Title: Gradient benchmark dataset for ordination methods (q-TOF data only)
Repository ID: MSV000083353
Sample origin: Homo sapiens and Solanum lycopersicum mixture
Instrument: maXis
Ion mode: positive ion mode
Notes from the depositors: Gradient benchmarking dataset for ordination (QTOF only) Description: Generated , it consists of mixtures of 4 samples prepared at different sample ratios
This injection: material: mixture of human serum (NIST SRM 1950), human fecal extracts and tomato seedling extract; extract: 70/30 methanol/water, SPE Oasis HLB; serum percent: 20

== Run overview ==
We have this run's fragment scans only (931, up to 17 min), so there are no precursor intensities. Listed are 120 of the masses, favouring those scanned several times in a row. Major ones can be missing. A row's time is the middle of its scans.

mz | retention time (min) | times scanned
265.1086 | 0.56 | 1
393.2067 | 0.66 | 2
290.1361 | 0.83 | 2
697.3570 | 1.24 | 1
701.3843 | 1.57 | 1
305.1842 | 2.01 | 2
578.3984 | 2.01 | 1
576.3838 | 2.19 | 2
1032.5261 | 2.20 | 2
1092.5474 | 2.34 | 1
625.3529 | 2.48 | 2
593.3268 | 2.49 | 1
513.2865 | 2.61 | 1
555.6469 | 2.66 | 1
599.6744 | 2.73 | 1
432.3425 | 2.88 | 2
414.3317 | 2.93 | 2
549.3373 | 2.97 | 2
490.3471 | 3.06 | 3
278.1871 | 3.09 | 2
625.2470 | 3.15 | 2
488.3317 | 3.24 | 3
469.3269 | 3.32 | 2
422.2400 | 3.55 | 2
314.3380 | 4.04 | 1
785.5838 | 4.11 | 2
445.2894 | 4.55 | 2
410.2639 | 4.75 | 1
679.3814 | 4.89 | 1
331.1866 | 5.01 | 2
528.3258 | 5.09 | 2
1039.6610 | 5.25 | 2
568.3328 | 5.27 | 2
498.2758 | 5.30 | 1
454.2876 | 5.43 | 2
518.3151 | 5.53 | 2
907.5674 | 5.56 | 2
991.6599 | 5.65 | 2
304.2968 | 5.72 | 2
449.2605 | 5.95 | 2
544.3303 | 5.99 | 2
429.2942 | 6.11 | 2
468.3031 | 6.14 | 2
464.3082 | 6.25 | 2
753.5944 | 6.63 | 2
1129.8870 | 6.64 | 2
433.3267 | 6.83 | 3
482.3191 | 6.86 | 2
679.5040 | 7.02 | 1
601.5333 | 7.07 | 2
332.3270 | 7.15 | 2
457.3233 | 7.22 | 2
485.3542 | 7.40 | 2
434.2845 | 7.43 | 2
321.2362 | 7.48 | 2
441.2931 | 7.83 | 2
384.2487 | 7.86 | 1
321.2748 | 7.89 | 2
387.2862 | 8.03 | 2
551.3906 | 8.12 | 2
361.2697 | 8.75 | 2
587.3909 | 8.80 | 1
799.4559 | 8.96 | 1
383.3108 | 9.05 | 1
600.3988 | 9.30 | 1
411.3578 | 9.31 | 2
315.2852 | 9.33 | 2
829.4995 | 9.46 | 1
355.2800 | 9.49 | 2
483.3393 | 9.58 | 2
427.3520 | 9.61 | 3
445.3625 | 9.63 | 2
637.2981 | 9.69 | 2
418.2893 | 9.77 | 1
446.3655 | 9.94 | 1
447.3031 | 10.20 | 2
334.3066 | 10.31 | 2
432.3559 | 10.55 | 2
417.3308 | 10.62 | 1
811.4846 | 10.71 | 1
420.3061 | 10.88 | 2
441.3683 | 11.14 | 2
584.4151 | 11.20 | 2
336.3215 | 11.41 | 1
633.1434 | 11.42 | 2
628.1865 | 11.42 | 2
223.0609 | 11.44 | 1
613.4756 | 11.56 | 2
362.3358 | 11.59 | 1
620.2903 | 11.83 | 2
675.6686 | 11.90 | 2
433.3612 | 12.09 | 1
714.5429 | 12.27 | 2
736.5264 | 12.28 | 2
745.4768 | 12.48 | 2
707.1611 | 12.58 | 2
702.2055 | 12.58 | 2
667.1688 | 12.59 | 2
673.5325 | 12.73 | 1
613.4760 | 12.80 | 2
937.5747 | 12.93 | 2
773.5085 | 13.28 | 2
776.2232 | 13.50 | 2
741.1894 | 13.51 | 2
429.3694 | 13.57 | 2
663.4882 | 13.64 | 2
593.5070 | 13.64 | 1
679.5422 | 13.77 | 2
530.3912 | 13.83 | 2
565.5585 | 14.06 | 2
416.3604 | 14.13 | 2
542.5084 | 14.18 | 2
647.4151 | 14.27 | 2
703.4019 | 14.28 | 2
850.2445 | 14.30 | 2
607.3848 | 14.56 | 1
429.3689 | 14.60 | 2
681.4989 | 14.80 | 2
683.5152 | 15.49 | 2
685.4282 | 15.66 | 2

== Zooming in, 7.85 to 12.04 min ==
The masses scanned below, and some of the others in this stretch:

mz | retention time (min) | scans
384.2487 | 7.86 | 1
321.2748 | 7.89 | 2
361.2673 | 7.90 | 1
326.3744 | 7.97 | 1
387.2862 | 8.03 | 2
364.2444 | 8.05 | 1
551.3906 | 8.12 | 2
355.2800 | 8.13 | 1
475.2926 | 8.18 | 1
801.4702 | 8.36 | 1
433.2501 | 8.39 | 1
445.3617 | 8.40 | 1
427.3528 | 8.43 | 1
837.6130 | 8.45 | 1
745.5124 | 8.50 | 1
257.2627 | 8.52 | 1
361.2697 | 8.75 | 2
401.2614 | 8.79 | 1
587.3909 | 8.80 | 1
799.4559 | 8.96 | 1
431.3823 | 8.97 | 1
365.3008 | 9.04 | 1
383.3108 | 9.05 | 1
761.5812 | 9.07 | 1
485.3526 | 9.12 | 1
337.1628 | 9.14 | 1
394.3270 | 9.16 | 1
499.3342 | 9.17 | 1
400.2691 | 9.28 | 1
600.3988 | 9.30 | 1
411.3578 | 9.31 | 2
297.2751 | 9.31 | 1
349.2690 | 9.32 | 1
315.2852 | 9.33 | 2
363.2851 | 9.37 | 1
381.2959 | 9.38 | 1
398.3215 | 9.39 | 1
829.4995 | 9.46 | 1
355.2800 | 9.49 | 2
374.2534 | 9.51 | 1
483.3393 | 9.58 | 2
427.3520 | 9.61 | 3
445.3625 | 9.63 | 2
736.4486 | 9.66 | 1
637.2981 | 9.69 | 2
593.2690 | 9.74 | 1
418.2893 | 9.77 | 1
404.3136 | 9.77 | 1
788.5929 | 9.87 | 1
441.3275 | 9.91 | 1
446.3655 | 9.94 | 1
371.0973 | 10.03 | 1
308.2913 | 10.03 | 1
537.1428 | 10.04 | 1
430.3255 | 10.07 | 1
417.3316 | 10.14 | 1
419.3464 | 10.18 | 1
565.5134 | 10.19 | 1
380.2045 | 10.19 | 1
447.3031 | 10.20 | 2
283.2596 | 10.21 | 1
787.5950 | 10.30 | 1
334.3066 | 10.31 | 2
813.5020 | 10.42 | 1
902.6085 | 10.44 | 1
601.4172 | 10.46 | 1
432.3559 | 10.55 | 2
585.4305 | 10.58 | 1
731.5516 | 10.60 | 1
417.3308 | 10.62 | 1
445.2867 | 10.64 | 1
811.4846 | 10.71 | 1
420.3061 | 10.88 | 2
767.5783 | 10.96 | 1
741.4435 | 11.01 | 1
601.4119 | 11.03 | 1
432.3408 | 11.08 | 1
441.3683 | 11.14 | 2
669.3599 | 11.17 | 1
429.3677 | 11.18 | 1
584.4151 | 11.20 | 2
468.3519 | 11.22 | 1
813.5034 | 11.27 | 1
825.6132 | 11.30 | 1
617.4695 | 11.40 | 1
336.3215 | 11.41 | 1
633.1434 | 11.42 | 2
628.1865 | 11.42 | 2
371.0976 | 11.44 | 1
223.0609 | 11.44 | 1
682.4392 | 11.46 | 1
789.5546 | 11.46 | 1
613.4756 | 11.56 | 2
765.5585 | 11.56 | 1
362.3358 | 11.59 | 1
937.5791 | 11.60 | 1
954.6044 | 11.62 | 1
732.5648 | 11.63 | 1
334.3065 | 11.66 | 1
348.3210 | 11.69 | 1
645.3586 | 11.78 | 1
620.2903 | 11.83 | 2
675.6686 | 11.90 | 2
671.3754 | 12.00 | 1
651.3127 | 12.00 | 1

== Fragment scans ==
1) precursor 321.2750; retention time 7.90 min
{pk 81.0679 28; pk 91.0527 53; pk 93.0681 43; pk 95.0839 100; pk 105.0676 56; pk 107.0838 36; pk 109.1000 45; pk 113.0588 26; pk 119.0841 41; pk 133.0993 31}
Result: Likely formula C21H36O2 ([M+H]+, ion C21H37O2+).
Assigned peaks: 81.0679 = C6H9+ | 91.0527 = C7H7+ | 93.0681 = C7H9+ | 95.0839 = C7H11+ | 105.0676 = C8H9+ | 107.0838 = C8H11+ | 109.1000 = C8H13+ | 113.0588 = C6H9O2+ | 119.0841 = C9H11+ | 133.0993 = C10H13+ (C11H24O2 lost)
Possible structures for C21H36O2 [M+H]+ (probability): pregnanediol, CC(O)C1CCC2C3CCC4CC(O)CCC4(C)C3CCC12C, p=12% | bolasterone m, CC1CC2CC(O)CCC2(C)C2CCC3(C)C(CCC3(C)O)C12, p=6% | CC12CCCC(CO)C1CCC1C2CCC2(C)C1CCC2(C)O, p=4% | other, p=78%

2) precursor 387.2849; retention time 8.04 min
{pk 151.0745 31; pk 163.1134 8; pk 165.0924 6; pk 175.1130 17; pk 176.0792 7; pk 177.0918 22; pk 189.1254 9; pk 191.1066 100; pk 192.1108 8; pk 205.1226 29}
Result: Ion formula probably C25H39O3+.
Assigned peaks: 151.0745 = C9H11O2+ | 177.0918 = C11H13O2+ | 189.1254 = C13H17O+ (C12H22O2 lost) | 191.1066 = C12H15O2+ (C13H24O lost) | 205.1226 = C13H17O2+ (C12H22O lost)

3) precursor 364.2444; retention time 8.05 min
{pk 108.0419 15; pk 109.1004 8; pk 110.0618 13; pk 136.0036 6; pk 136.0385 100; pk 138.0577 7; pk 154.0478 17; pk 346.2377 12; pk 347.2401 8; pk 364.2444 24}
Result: [M+H]+ of C21H33NO4; probably 2-hydroxy-5-(tetradecanoylamino)benzoic acid, CCCCCCCCCCCCCC(=O)Nc1ccc(O)c(C(=O)O)c1 or a near isomer.
Assigned peaks: 109.1004 = C8H13+ | 136.0385 = C7H6NO2+ | 154.0478 = C7H8NO3+ | 346.2377 = C21H32NO3+ (H2O lost) | 364.2444 = precursor

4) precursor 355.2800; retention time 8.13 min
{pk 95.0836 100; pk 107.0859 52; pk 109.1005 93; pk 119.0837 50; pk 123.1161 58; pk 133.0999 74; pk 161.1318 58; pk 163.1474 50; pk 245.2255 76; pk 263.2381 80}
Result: Likely formula C21H38O4 ([M+H]+, ion C21H39O4+).
Assigned peaks: 95.0836 = C7H11+ | 107.0859 = C8H11+ | 109.1005 = C8H13+ | 119.0837 = C9H11+ | 123.1161 = C9H15+ | 133.0999 = C10H13+ | 161.1318 = C12H17+ | 163.1474 = C12H19+ (C9H20O4 lost) | 245.2255 = C18H29+ | 263.2381 = C18H31O+ (C3H8O3 lost)

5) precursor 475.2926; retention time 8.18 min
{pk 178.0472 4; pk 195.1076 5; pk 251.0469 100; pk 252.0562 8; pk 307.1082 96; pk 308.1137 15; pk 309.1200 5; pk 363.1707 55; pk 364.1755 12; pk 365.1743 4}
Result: Likely formula C28H43O4P ([M+H]+, ion C28H44O4P+).
Assigned peaks: 307.1082 = C16H20O4P+ (C12H24 lost) | 363.1707 = C20H28O4P+ (C8H16 lost)

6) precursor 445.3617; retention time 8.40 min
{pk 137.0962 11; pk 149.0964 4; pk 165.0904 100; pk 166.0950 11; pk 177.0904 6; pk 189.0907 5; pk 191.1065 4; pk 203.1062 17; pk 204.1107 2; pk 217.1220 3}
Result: Ion formula probably C29H49O3+.
Assigned peaks: 137.0962 = C9H13O+ | 149.0964 = C10H13O+ | 165.0904 = C10H13O2+ | 177.0904 = C11H13O2+ | 189.0907 = C12H13O2+ | 191.1065 = C12H15O2+ | 203.1062 = C13H15O2+

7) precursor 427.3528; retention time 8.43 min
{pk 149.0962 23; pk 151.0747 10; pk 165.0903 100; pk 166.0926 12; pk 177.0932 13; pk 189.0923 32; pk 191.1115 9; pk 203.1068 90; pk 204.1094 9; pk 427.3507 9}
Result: Ion formula probably C29H47O2+. A better scan would help confirm this.
Assigned peaks: 149.0962 = C10H13O+ | 151.0747 = C9H11O2+ | 165.0903 = C10H13O2+ | 203.1068 = C13H15O2+ | 427.3507 = precursor
Possible structures (probability): CC(C)=CCCC(C)=CCCC(C)CCCC1(C)CCc2c(C)c(O)c(C)c(C)c2O1 as [M+H]+, p=20% | Cc1c(C)c2c(c(C)c1O)CC(=O)C(C)(CCCC(C)CCCC(C)CCCC(C)C)O2 as [M+H-H2O]+, p=5% | other, p=75%

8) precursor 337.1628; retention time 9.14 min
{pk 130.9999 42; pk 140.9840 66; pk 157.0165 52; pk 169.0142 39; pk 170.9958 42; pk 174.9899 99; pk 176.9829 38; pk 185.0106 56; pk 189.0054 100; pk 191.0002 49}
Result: Reads as metal adduct ion.

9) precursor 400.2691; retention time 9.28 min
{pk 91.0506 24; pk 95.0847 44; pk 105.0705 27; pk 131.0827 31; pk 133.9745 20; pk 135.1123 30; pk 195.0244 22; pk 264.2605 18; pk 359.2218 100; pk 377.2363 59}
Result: Ion formula probably C21H38NO6+. Some main peaks are unassigned, so the spectrum may be mixed.

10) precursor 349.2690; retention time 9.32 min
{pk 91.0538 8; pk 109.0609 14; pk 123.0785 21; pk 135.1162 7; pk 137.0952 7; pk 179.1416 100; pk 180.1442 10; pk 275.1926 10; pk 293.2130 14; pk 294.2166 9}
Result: Ion formula probably C22H37O3+.
Assigned peaks: 91.0538 = C7H7+ | 123.0785 = C8H11O+ | 135.1162 = C10H15+ | 137.0952 = C9H13O+ | 179.1416 = C12H19O+ (C10H18O2 lost)

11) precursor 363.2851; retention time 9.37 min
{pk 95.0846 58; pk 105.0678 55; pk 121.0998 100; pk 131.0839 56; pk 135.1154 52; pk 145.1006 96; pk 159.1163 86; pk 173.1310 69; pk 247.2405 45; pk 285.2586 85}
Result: Ion formula probably C23H39O3+.
Assigned peaks: 95.0846 = C7H11+ | 105.0678 = C8H9+ | 121.0998 = C9H13+ | 131.0839 = C10H11+ | 135.1154 = C10H15+ | 145.1006 = C11H13+ | 159.1163 = C12H15+ | 173.1310 = C13H17+ (C10H22O3 lost) | 247.2405 = C18H31+ (C5H8O3 lost) | 285.2586 = C21H33+ (C2H6O3 lost)

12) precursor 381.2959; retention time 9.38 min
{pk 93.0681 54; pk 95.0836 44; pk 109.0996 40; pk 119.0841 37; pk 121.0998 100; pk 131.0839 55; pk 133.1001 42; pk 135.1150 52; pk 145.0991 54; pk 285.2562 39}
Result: Likely formula C23H40O4 ([M+H]+, ion C23H41O4+).
Assigned peaks: 93.0681 = C7H9+ | 95.0836 = C7H11+ | 109.0996 = C8H13+ | 119.0841 = C9H11+ | 121.0998 = C9H13+ | 131.0839 = C10H11+ | 133.1001 = C10H13+ | 135.1150 = C10H15+ | 145.0991 = C11H13+ | 285.2562 = C21H33+

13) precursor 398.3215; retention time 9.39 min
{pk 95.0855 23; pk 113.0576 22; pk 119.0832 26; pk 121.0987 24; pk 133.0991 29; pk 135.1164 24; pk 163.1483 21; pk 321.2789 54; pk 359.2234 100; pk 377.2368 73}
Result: Comes out with scan 12, and together they fit one molecule, C23H40O4, as [M+H]+ there and [M+NH4]+ here. That would make the ion C23H44NO4+.
Assigned peaks: 95.0855 = C7H11+ | 113.0576 = C6H9O2+ | 119.0832 = C9H11+ | 121.0987 = C9H13+ | 133.0991 = C10H13+ | 135.1164 = C10H15+ | 163.1483 = C12H19+ | 321.2789 = C21H37O2+ (C2H7NO2 lost)
Possible structures for C23H40O4 [M+NH4]+ (probability): Persin, CCCCCC=CCC=CCCCCCCCC(=O)CC(O)COC(C)=O, p=17% | other, p=83%

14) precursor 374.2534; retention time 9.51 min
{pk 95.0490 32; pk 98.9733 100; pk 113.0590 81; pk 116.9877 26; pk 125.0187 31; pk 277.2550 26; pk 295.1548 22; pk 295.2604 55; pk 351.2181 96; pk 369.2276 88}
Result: Ion formula probably C19H36NO6+. A better scan would help confirm this. Some main peaks are unassigned, so the spectrum may be mixed.

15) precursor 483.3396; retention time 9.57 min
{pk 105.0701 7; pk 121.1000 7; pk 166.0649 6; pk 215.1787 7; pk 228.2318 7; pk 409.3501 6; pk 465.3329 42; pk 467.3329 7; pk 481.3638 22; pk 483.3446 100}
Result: Ion formula probably C29H48NaO4+. Another ion of the same compound would help confirm this.
Assigned peaks: 105.0701 = C8H9+ | 121.1000 = C9H13+ | 215.1787 = C16H23+ | 465.3329 = C29H46NaO3+ (H2O lost) | 483.3446 = precursor

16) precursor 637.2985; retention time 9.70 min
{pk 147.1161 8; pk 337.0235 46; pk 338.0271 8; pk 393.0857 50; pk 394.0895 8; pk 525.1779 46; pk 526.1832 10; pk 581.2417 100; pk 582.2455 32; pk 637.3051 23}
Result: Ion formula probably C33H51O8P2+.
Assigned peaks: 147.1161 = C11H15+ | 393.0857 = C15H23O8P2+ | 525.1779 = C25H35O8P2+ (C8H16 lost) | 581.2417 = C29H43O8P2+ (C4H8 lost) | 637.3051 = precursor
Possible structures for C33H50O8P2 [M+H]+ (probability): CC(C)(C)c1ccc(OP2(=O)OCC3(CO2)COP(=O)(Oc2ccc(C(C)(C)C)cc2C(C)(C)C)OC3)c(C(C)(C)C)c1, p=29% | other, p=71%

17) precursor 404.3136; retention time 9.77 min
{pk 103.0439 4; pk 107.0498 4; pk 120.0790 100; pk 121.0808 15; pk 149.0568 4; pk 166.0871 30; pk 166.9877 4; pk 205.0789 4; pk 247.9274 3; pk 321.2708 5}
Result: [M+H]+ of C25H41NO3; probably Phe-C16:0, CCCCCCCCCCCCCCCC(=O)NC(Cc1ccccc1)C(=O)O or a near isomer.
Assigned peaks: 107.0498 = C7H7O+ | 120.0790 = C8H10N+ | 166.0871 = C9H12NO2+

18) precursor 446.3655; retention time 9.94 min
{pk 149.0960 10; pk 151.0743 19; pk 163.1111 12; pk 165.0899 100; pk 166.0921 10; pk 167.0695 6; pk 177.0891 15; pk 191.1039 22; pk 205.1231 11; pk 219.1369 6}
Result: Ion formula probably C28H48NO3+. A better scan would help confirm this.
Assigned peaks: 149.0960 = C10H13O+ | 151.0743 = C9H11O2+ | 163.1111 = C11H15O+ | 165.0899 = C10H13O2+ | 167.0695 = C9H11O3+ | 177.0891 = C11H13O2+ | 191.1039 = C12H15O2+ | 205.1231 = C13H17O2+ | 219.1369 = C14H19O2+

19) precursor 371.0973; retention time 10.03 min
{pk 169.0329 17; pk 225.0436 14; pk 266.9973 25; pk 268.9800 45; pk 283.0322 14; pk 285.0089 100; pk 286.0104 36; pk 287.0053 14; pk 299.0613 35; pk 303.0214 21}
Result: Reads as siloxane background ion.

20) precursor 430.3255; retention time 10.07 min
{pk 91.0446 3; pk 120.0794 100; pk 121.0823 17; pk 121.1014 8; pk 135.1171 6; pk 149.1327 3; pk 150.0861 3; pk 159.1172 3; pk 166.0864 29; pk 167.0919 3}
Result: A weak lead: FA 18:1 amide of phenylalanine, C27H43NO3, [M+H]+.
Assigned peaks: 120.0794 = C8H10N+ | 121.1014 = C9H13+ | 135.1171 = C10H15+ | 166.0864 = C9H12NO2+

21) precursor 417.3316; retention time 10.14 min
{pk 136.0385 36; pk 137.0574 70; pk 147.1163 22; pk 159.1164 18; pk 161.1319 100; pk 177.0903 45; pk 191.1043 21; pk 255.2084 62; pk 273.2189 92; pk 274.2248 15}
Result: [M+H]+ of C27H44O3; probably Tigogenin, CC1CCC2(OC1)OC1CC3C4CCC5CC(O)CCC5(C)C4CCC3(C)C1C2C or a near isomer.
Assigned peaks: 137.0574 = C8H9O2+ | 147.1163 = C11H15+ | 159.1164 = C12H15+ | 161.1319 = C12H17+ | 177.0903 = C11H13O2+ | 191.1043 = C12H15O2+ | 255.2084 = C19H27+ (C8H18O3 lost) | 273.2189 = C19H29O+ (C8H16O2 lost)
Possible structures for C27H44O3 [M+H]+ (probability): Tigogenin, CC1CCC2(OC1)OC1CC3C4CCC5CC(O)CCC5(C)C4CCC3(C)C1C2C, p=22% | CC1CCC2(OC1)OC1CC3C4CCC5CCC(O)CC5(C)C4CCC3(C)C1C2C, p=17% | CC1=C(CCC(C)CO)OC2CC3C4CCC5CC(O)CCC5(C)C4CCC3(C)C12, p=10% | CC1CCC2(OC1)OC1CC3C4CCC5CCCCC5(C)C4CC(O)C3(C)C1C2C, p=7% | CC1COC2(CC3C(CC4C5CCC6CC(O)CCC6(C)C5CCC34C)O2)C(C)C1, p=6% | other, p=38%

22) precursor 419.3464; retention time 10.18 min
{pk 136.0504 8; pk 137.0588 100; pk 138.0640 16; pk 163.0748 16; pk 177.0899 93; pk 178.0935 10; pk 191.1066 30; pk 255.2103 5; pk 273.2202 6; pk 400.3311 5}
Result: [M+H]+ of C27H46O3; a weak lead is Cc1cc(O)cc2c1OC(C)(CCCC(C)CCCC(C)CCCC(C)CO)CC2 or something close to it.
Assigned peaks: 137.0588 = C8H9O2+ | 163.0748 = C10H11O2+ | 177.0899 = C11H13O2+ | 191.1066 = C12H15O2+ | 273.2202 = C19H29O+ (C8H18O2 lost)
Possible structures for C27H46O3 [M+H]+ (probability): Cc1cc(O)cc2c1OC(C)(CCCC(C)CCCC(C)CCCC(C)CO)CC2, p=30% | other, p=70%

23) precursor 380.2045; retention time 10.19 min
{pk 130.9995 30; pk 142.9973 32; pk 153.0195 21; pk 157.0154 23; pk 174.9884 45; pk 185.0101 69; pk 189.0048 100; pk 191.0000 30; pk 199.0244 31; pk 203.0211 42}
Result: Reads as metal adduct ion.

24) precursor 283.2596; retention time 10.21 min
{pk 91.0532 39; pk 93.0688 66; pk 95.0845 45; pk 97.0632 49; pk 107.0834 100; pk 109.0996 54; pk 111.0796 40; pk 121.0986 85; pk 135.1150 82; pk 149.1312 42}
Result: Likely formula C18H34O2 ([M+H]+, ion C18H35O2+).
Assigned peaks: 91.0532 = C7H7+ | 93.0688 = C7H9+ | 95.0845 = C7H11+ (C11H24O2 lost) | 97.0632 = C6H9O+ (C12H26O lost) | 107.0834 = C8H11+ | 109.0996 = C8H13+ (C10H22O2 lost) | 111.0796 = C7H11O+ (C11H24O lost) | 121.0986 = C9H13+ | 135.1150 = C10H15+ | 149.1312 = C11H17+

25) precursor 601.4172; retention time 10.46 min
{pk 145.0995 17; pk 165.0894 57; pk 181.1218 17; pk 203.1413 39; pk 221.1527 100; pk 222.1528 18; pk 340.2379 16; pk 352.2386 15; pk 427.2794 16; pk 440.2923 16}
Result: Ion formula probably C40H57O4+.
Assigned peaks: 145.0995 = C11H13+ | 165.0894 = C10H13O2+ | 181.1218 = C11H17O2+ | 203.1413 = C14H19O+ | 221.1527 = C14H21O2+ | 427.2794 = C27H39O4+ (C13H18 lost)

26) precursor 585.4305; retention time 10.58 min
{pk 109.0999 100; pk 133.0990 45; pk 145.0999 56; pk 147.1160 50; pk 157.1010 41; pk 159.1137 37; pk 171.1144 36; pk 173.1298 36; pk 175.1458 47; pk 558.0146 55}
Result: Likely formula C40H56O3 ([M+H]+, ion C40H57O3+).
Assigned peaks: 109.0999 = C8H13+ | 133.0990 = C10H13+ | 145.0999 = C11H13+ | 147.1160 = C11H15+ | 157.1010 = C12H13+ | 171.1144 = C13H15+ | 173.1298 = C13H17+ | 175.1458 = C13H19+
Possible structures for C40H56O3 [M+H]+ (probability): Antheraxanthin, CC(C=CC=C(C)C=CC1=C(C)CC(O)CC1(C)C)=CC=CC=C(C)C=CC=C(C)C=CC12OC1(C)CC(O)CC2(C)C, p=24% | capsanthin, CC(C=CC=C(C)C=CC(=O)C1(C)CC(O)CC1(C)C)=CC=CC=C(C)C=CC=C(C)C=CC1=C(C)CC(O)CC1(C)C, p=21% | CC(=O)CCCC(C)(C)C(=O)C=CC(C)=CC=CC(C)=CC=CC=C(C)C=CC=C(C)C=CC12OC1(C)CCCC2(C)C, p=4% | other, p=51%

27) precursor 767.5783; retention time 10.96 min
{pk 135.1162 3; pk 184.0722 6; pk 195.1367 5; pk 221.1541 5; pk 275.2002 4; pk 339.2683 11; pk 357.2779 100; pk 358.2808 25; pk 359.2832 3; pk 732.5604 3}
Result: Likely formula C48H78O7 ([M+H]+, ion C48H79O7+).
Assigned peaks: 195.1367 = C12H19O2+ | 221.1541 = C14H21O2+ | 339.2683 = C24H35O+ | 357.2779 = C24H37O2+
Possible structures for C48H78O7 [M+H]+ (probability): CC(CCC(=O)OC1CCC2(C)C(C1)CC(O)C1C2CCC2(C)C(C(C)CCC(=O)O)CCC12)C1CCC2C3C(O)CC4CC(O)CCC4(C)C3CCC12C, p=12% | CC(CCC(=O)OC1CCC2(C)C(CCC3C2CC(O)C2(C)C(C(C)CCC(=O)O)CCC32)C1)C1CCC2C3CCC4CC(O)CCC4(C)C3CC(O)C12C, p=8% | CC(CCC(=O)O)C1CCC2C3C(O)CC4CC(OC(=O)CCC(C)C5CCC6C7CCC8CC(O)CCC8(C)C7CC(O)C56C)CCC4(C)C3CCC12C, p=3% | CC(CCC(=O)OC1CCC2(C)C(C1)CC(O)C1C2CCC2(C)C(C(C)CCC(=O)O)CCC12)C1CCC2C3CC(O)C4CC(O)CCC4(C)C3CCC12C, p=3% | CC(CCC(=O)OC1CC2CC(O)CCC2(C)C2CCC3(C)C(C(C)CCC(=O)O)CCC3C12)C1CCC2C3C(O)CC4CC(O)CCC4(C)C3CCC12C, p=3% | other, p=71%

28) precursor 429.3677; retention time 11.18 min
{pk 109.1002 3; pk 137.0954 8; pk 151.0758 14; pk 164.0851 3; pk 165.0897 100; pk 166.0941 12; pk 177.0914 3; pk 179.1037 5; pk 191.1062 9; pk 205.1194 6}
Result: Likely formula C29H48O2 ([M+H]+, ion C29H49O2+).
Assigned peaks: 137.0954 = C9H13O+ | 151.0758 = C9H11O2+ | 165.0897 = C10H13O2+ | 179.1037 = C11H15O2+ | 191.1062 = C12H15O2+ | 205.1194 = C13H17O2+
Possible structures for C29H48O2 [M+H]+ (probability): Cc1c(C)c2c(c(C)c1O)CCC(C)(C=CCC(C)CCCC(C)CCCC(C)C)O2, p=19% | Cc1c(C)c2c(c(C)c1O)CCC(C)(CCCC(C)CCCC(C)CCC1CC1C)O2, p=5% | C=C(C)C(CCC(C)CCCC(C)C)CCC1(C)CCc2c(C)c(O)c(C)c(C)c2O1, p=4% | CCCCCCCCCCCCCC=CCC1(C)CCc2c(C)c(O)c(C)c(C)c2O1, p=3% | other, p=69%

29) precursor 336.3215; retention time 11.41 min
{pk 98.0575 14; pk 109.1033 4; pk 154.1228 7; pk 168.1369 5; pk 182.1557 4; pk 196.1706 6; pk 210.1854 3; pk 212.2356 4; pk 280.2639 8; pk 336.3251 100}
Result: Ion formula probably C22H42NO+.
Assigned peaks: 154.1228 = C9H16NO+ (C13H26 lost) | 168.1369 = C10H18NO+ (C12H24 lost) | 196.1706 = C12H22NO+ (C10H20 lost) | 210.1854 = C13H24NO+ (C9H18 lost) | 212.2356 = C14H30N+ (C8H12O lost) | 280.2639 = C18H34NO+ (C4H8 lost) | 336.3251 = precursor

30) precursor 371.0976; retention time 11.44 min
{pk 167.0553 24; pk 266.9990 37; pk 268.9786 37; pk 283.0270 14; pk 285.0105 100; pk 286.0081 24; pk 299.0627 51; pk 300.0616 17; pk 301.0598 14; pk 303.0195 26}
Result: Reads as siloxane background ion.

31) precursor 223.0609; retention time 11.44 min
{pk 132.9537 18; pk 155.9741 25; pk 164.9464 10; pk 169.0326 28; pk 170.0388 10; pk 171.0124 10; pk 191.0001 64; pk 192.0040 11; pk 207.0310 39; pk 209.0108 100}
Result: Ion formula C11H11O5+; adduct and structure open. May be an in-source fragment. Some main peaks are unassigned, so the spectrum may be mixed.

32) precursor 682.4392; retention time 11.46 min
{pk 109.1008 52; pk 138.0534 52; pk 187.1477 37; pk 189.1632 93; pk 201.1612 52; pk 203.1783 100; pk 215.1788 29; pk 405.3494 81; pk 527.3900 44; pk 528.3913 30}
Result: [M+H]+ of C44H59NO5; a weak lead is 7-Epizucchini factor A, CC1(COC(=O)c2ccccc2)CCC2(C)CCC3(C)C4=C(CCC3(C)C2C1)C1(C)CCC(OC(=O)c2ccc(N)cc2)C(C)(C)C1CC4O or something close to it.
Assigned peaks: 109.1008 = C8H13+ | 138.0534 = C7H8NO2+ | 187.1477 = C14H19+ | 189.1632 = C14H21+ | 201.1612 = C15H21+ | 203.1783 = C15H23+ | 215.1788 = C16H23+ | 405.3494 = C30H45+ | 527.3900 = C37H51O2+ (C7H9NO3 lost)
Possible structures for C44H59NO5 [M+H]+ (probability): 7-Epizucchini factor A, CC1(COC(=O)c2ccccc2)CCC2(C)CCC3(C)C4=C(CCC3(C)C2C1)C1(C)CCC(OC(=O)c2ccc(N)cc2)C(C)(C)C1CC4O, p=27% | other, p=73%

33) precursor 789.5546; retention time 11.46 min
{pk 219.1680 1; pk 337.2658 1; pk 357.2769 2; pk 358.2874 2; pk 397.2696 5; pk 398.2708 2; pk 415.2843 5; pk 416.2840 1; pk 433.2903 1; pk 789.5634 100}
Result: [M+Na]+ of C48H78O7; probably CC(CCC(=O)O)C1CCC2C3C(O)CC4CC(OC(=O)CCC(C)C5CCC6C7CCC8CC(O)CCC8(C)C7CC(O)C56C)CCC4(C)C3CCC12C or a near isomer.
Assigned peaks: 337.2658 = C19H38NaO3+ | 789.5634 = precursor
Possible structures for C48H78O7 [M+Na]+ (probability): CC(CCC(=O)O)C1CCC2C3C(O)CC4CC(OC(=O)CCC(C)C5CCC6C7CCC8CC(O)CCC8(C)C7CC(O)C56C)CCC4(C)C3CCC12C, p=17% | CC(CCC(=O)OC1CCC2(C)C(CCC3C2CC(O)C2(C)C(C(C)CCC(=O)O)CCC32)C1)C1CCC2C3CCC4CC(O)CCC4(C)C3CC(O)C12C, p=10% | CC(CCC(=O)OC1CCC2(C)C(C1)CC(O)C1C2CCC2(C)C(C(C)CCC(=O)O)CCC12)C1CCC2C3C(O)CC4CC(O)CCC4(C)C3CCC12C, p=7% | CC(CCC(=O)OC1CC2CC(O)CCC2(C)C2CCC3(C)C(C(C)CCC(=O)O)CCC3C12)C1CCC2C3C(O)CC4CC(O)CCC4(C)C3CCC12C, p=4% | CC(CCC(=O)OC1CCC2(C)C(CCC3C2CC(O)C2(C)C(C(C)CCC(=O)O)CCC32)C1)C1CCC2C3C(O)CC4CC(O)CCC4(C)C3CCC12C, p=3% | other, p=59%

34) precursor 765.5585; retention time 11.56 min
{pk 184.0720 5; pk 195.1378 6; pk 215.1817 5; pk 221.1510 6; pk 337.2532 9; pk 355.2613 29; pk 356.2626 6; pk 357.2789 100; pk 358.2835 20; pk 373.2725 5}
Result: Ion formula probably C48H77O7+.
Assigned peaks: 195.1378 = C12H19O2+ | 221.1510 = C14H21O2+ | 355.2613 = C24H35O2+ | 357.2789 = C24H37O2+ | 373.2725 = C24H37O3+

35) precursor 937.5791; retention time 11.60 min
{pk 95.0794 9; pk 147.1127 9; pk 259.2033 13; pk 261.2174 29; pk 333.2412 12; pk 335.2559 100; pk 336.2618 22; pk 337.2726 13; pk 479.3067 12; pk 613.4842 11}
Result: Ion formula probably C51H86O13P+. Another ion of the same compound would help confirm this.
Assigned peaks: 259.2033 = C18H27O+ | 261.2174 = C18H29O+ | 333.2412 = C21H33O3+ | 335.2559 = C21H35O3+ | 337.2726 = C21H37O3+ | 613.4842 = C39H65O5+

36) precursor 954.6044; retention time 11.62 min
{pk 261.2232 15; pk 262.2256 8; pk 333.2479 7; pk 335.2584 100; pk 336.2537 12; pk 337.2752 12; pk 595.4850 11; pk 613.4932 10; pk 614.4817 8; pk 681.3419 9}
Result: Probably PI 42:7, C51H85O13P, as [M+NH4]+.
Assigned peaks: 335.2584 = C21H35O3+ | 336.2537 = C20H34NO3+ | 614.4817 = C35H69NO5P+

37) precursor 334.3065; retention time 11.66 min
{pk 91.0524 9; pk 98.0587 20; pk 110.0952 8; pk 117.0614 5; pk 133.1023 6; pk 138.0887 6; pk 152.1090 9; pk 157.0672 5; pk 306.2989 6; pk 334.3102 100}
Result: Ion formula probably C20H41NNaO+. Another ion of the same compound would help confirm this.

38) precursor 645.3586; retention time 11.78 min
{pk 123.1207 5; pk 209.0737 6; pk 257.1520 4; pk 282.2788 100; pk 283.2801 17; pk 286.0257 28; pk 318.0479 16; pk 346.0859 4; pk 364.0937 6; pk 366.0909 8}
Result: Likely formula C36H53ClN2O6 ([M+H]+, ion C36H54ClN2O6+).
Assigned peaks: 257.1520 = C17H21O2+ | 282.2788 = C18H36NO+ | 318.0479 = C16H13ClNO4+ | 364.0937 = C18H19ClNO5+
Possible structures for C36H53ClN2O6 [M+H]+ (probability): CCCCCCCCCCCCCCCC(=O)NCCOCc1nc(C)c(C(=O)OC)c(-c2ccccc2Cl)c1C(=O)OCC (in silico), p=23% | other, p=77%

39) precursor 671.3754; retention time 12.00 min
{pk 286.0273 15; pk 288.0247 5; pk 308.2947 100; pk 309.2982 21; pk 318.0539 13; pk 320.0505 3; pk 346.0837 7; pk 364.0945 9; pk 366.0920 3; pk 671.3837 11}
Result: Ion formula probably C38H56ClN2O6+.
Assigned peaks: 308.2947 = C20H38NO+ | 671.3837 = precursor
Possible structures for C38H55ClN2O6 [M+H]+ (probability): CCCCCCCCC=CCCCCCCCC(=O)NCCOCc1nc(C)c(C(=O)OC)c(-c2ccccc2Cl)c1C(=O)OCC (in silico), p=21% | other, p=79%

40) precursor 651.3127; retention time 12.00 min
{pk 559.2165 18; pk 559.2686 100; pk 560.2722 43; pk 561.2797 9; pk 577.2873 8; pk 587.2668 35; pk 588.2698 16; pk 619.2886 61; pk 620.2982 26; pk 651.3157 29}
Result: Likely formula C38H42N4O6 ([M+H]+, ion C38H43N4O6+). Class: Tetrapyrroles and derivatives. A better scan would help confirm this.
Assigned peaks: 559.2165 = C35H31N2O5+ | 559.2686 = C35H35N4O3+ (C3H8O3 lost) | 561.2797 = C35H37N4O3+ (C3H6O3 lost) | 587.2668 = C36H35N4O4+ | 619.2886 = C37H39N4O5+ (CH4O lost) | 651.3157 = precursor

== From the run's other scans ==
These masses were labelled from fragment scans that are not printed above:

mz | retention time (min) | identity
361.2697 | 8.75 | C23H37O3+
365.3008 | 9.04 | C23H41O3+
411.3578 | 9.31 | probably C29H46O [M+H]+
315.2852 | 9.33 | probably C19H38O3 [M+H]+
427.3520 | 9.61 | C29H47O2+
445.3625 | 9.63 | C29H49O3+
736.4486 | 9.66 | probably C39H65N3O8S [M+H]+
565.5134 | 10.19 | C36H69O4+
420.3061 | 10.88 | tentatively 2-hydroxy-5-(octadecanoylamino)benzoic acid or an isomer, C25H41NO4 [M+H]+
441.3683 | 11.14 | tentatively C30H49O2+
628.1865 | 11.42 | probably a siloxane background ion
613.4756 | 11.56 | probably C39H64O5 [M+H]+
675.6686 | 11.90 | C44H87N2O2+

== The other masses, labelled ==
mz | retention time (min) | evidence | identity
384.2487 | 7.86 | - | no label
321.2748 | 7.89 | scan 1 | probably C21H36O2 [M+H]+
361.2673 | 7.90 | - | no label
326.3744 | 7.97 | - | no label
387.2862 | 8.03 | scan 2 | tentatively C25H39O3+
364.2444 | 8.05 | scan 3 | likely 2-hydroxy-5-(tetradecanoylamino)benzoic acid or an isomer, C21H33NO4 [M+H]+
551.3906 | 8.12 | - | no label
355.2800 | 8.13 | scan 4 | probably C21H38O4 [M+H]+
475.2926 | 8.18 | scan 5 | probably C28H43O4P [M+H]+
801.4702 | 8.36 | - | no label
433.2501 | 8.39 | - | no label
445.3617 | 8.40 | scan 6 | tentatively C29H49O3+
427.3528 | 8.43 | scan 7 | tentatively C29H47O2+
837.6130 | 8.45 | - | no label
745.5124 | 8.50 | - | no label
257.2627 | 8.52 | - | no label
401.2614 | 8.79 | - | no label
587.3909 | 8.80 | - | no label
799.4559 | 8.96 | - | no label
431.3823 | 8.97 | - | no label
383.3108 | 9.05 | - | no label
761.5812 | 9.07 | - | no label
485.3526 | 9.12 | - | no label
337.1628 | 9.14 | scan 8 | probably a metal adduct ion
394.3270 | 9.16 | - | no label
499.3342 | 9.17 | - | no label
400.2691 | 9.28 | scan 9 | tentatively C21H38NO6+ (the spectrum may be mixed)
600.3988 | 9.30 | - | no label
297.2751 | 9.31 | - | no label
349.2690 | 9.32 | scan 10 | tentatively C22H37O3+
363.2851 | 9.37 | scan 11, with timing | probably [M+H-H2O]+ of the molecule that gives 381.2959 (C23H40O4)
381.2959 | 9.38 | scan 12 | probably C23H40O4 [M+H]+
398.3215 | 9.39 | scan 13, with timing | probably [M+NH4]+ of the molecule that gives 381.2959 (C23H40O4)
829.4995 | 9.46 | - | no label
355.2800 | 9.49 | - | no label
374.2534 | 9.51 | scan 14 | tentatively C19H36NO6+ (the spectrum may be mixed)
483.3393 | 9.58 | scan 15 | tentatively C29H48NaO4+
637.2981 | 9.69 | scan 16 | tentatively C33H51O8P2+
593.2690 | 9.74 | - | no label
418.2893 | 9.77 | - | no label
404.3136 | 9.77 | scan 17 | likely Phe-C16:0 or an isomer, C25H41NO3 [M+H]+
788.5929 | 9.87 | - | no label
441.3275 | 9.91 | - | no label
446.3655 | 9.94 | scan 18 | tentatively C28H48NO3+
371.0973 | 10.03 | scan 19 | probably a siloxane background ion
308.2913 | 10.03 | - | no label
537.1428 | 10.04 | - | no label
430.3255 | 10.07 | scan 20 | tentatively FA 18:1 amide of phenylalanine, C27H43NO3 [M+H]+
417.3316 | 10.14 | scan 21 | likely Tigogenin or an isomer, C27H44O3 [M+H]+
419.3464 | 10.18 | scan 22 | tentatively Cc1cc(O)cc2c1OC(C)(CCCC(C)CCCC(C)CCCC(C)CO)CC2 or an isomer, C27H46O3 [M+H]+
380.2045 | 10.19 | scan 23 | probably a metal adduct ion
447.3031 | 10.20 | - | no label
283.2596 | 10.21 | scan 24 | probably C18H34O2 [M+H]+
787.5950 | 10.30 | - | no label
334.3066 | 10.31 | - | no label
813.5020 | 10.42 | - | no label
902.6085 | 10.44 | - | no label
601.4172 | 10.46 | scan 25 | tentatively C40H57O4+
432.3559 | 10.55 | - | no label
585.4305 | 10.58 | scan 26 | probably C40H56O3 [M+H]+
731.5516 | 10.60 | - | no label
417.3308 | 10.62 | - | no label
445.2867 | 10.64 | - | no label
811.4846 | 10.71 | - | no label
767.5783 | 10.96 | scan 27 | probably C48H78O7 [M+H]+
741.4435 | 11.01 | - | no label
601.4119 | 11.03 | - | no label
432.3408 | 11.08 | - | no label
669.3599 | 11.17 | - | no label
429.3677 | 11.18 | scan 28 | probably C29H48O2 [M+H]+
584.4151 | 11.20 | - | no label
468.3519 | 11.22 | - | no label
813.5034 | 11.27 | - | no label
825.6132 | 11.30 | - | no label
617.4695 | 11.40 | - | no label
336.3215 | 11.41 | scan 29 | tentatively C22H42NO+
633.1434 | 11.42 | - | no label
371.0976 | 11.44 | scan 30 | probably a siloxane background ion
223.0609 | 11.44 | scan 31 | probably C11H11O5+ (the spectrum may be mixed)
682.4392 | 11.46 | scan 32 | tentatively 7-Epizucchini factor A or an isomer, C44H59NO5 [M+H]+
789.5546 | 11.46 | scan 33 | likely CC(CCC(=O)O)C1CCC2C3C(O)CC4CC(OC(=O)CCC(C)C5CCC6C7CCC8CC(O)CCC8(C)C7CC(O)C56C)CCC4(C)C3CCC12C or an isomer, C48H78O7 [M+Na]+
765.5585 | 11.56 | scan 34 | tentatively C48H77O7+
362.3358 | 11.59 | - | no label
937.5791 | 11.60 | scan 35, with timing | probably [M+H]+ of the molecule that gives 954.6044 (likely PI 42:7)
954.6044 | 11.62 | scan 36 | likely PI 42:7, C51H85O13P [M+NH4]+
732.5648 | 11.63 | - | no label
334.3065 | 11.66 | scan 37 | tentatively C20H41NNaO+
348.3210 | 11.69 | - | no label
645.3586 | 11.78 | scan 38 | probably C36H53ClN2O6 [M+H]+
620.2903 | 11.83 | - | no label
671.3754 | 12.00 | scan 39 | tentatively C38H56ClN2O6+
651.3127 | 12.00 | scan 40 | probably C38H42N4O6 [M+H]+

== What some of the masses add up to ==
- At 9.38 min, 3 masses probably come from one molecule, C23H40O4: 381.2959 [M+H]+, 398.3215 [M+NH4]+ and 363.2851 [M+H-H2O]+.
- At 11.62 min, 2 masses probably come from one molecule, likely PI 42:7 (C51H85O13P): 954.6044 [M+NH4]+ and 937.5791 [M+H]+.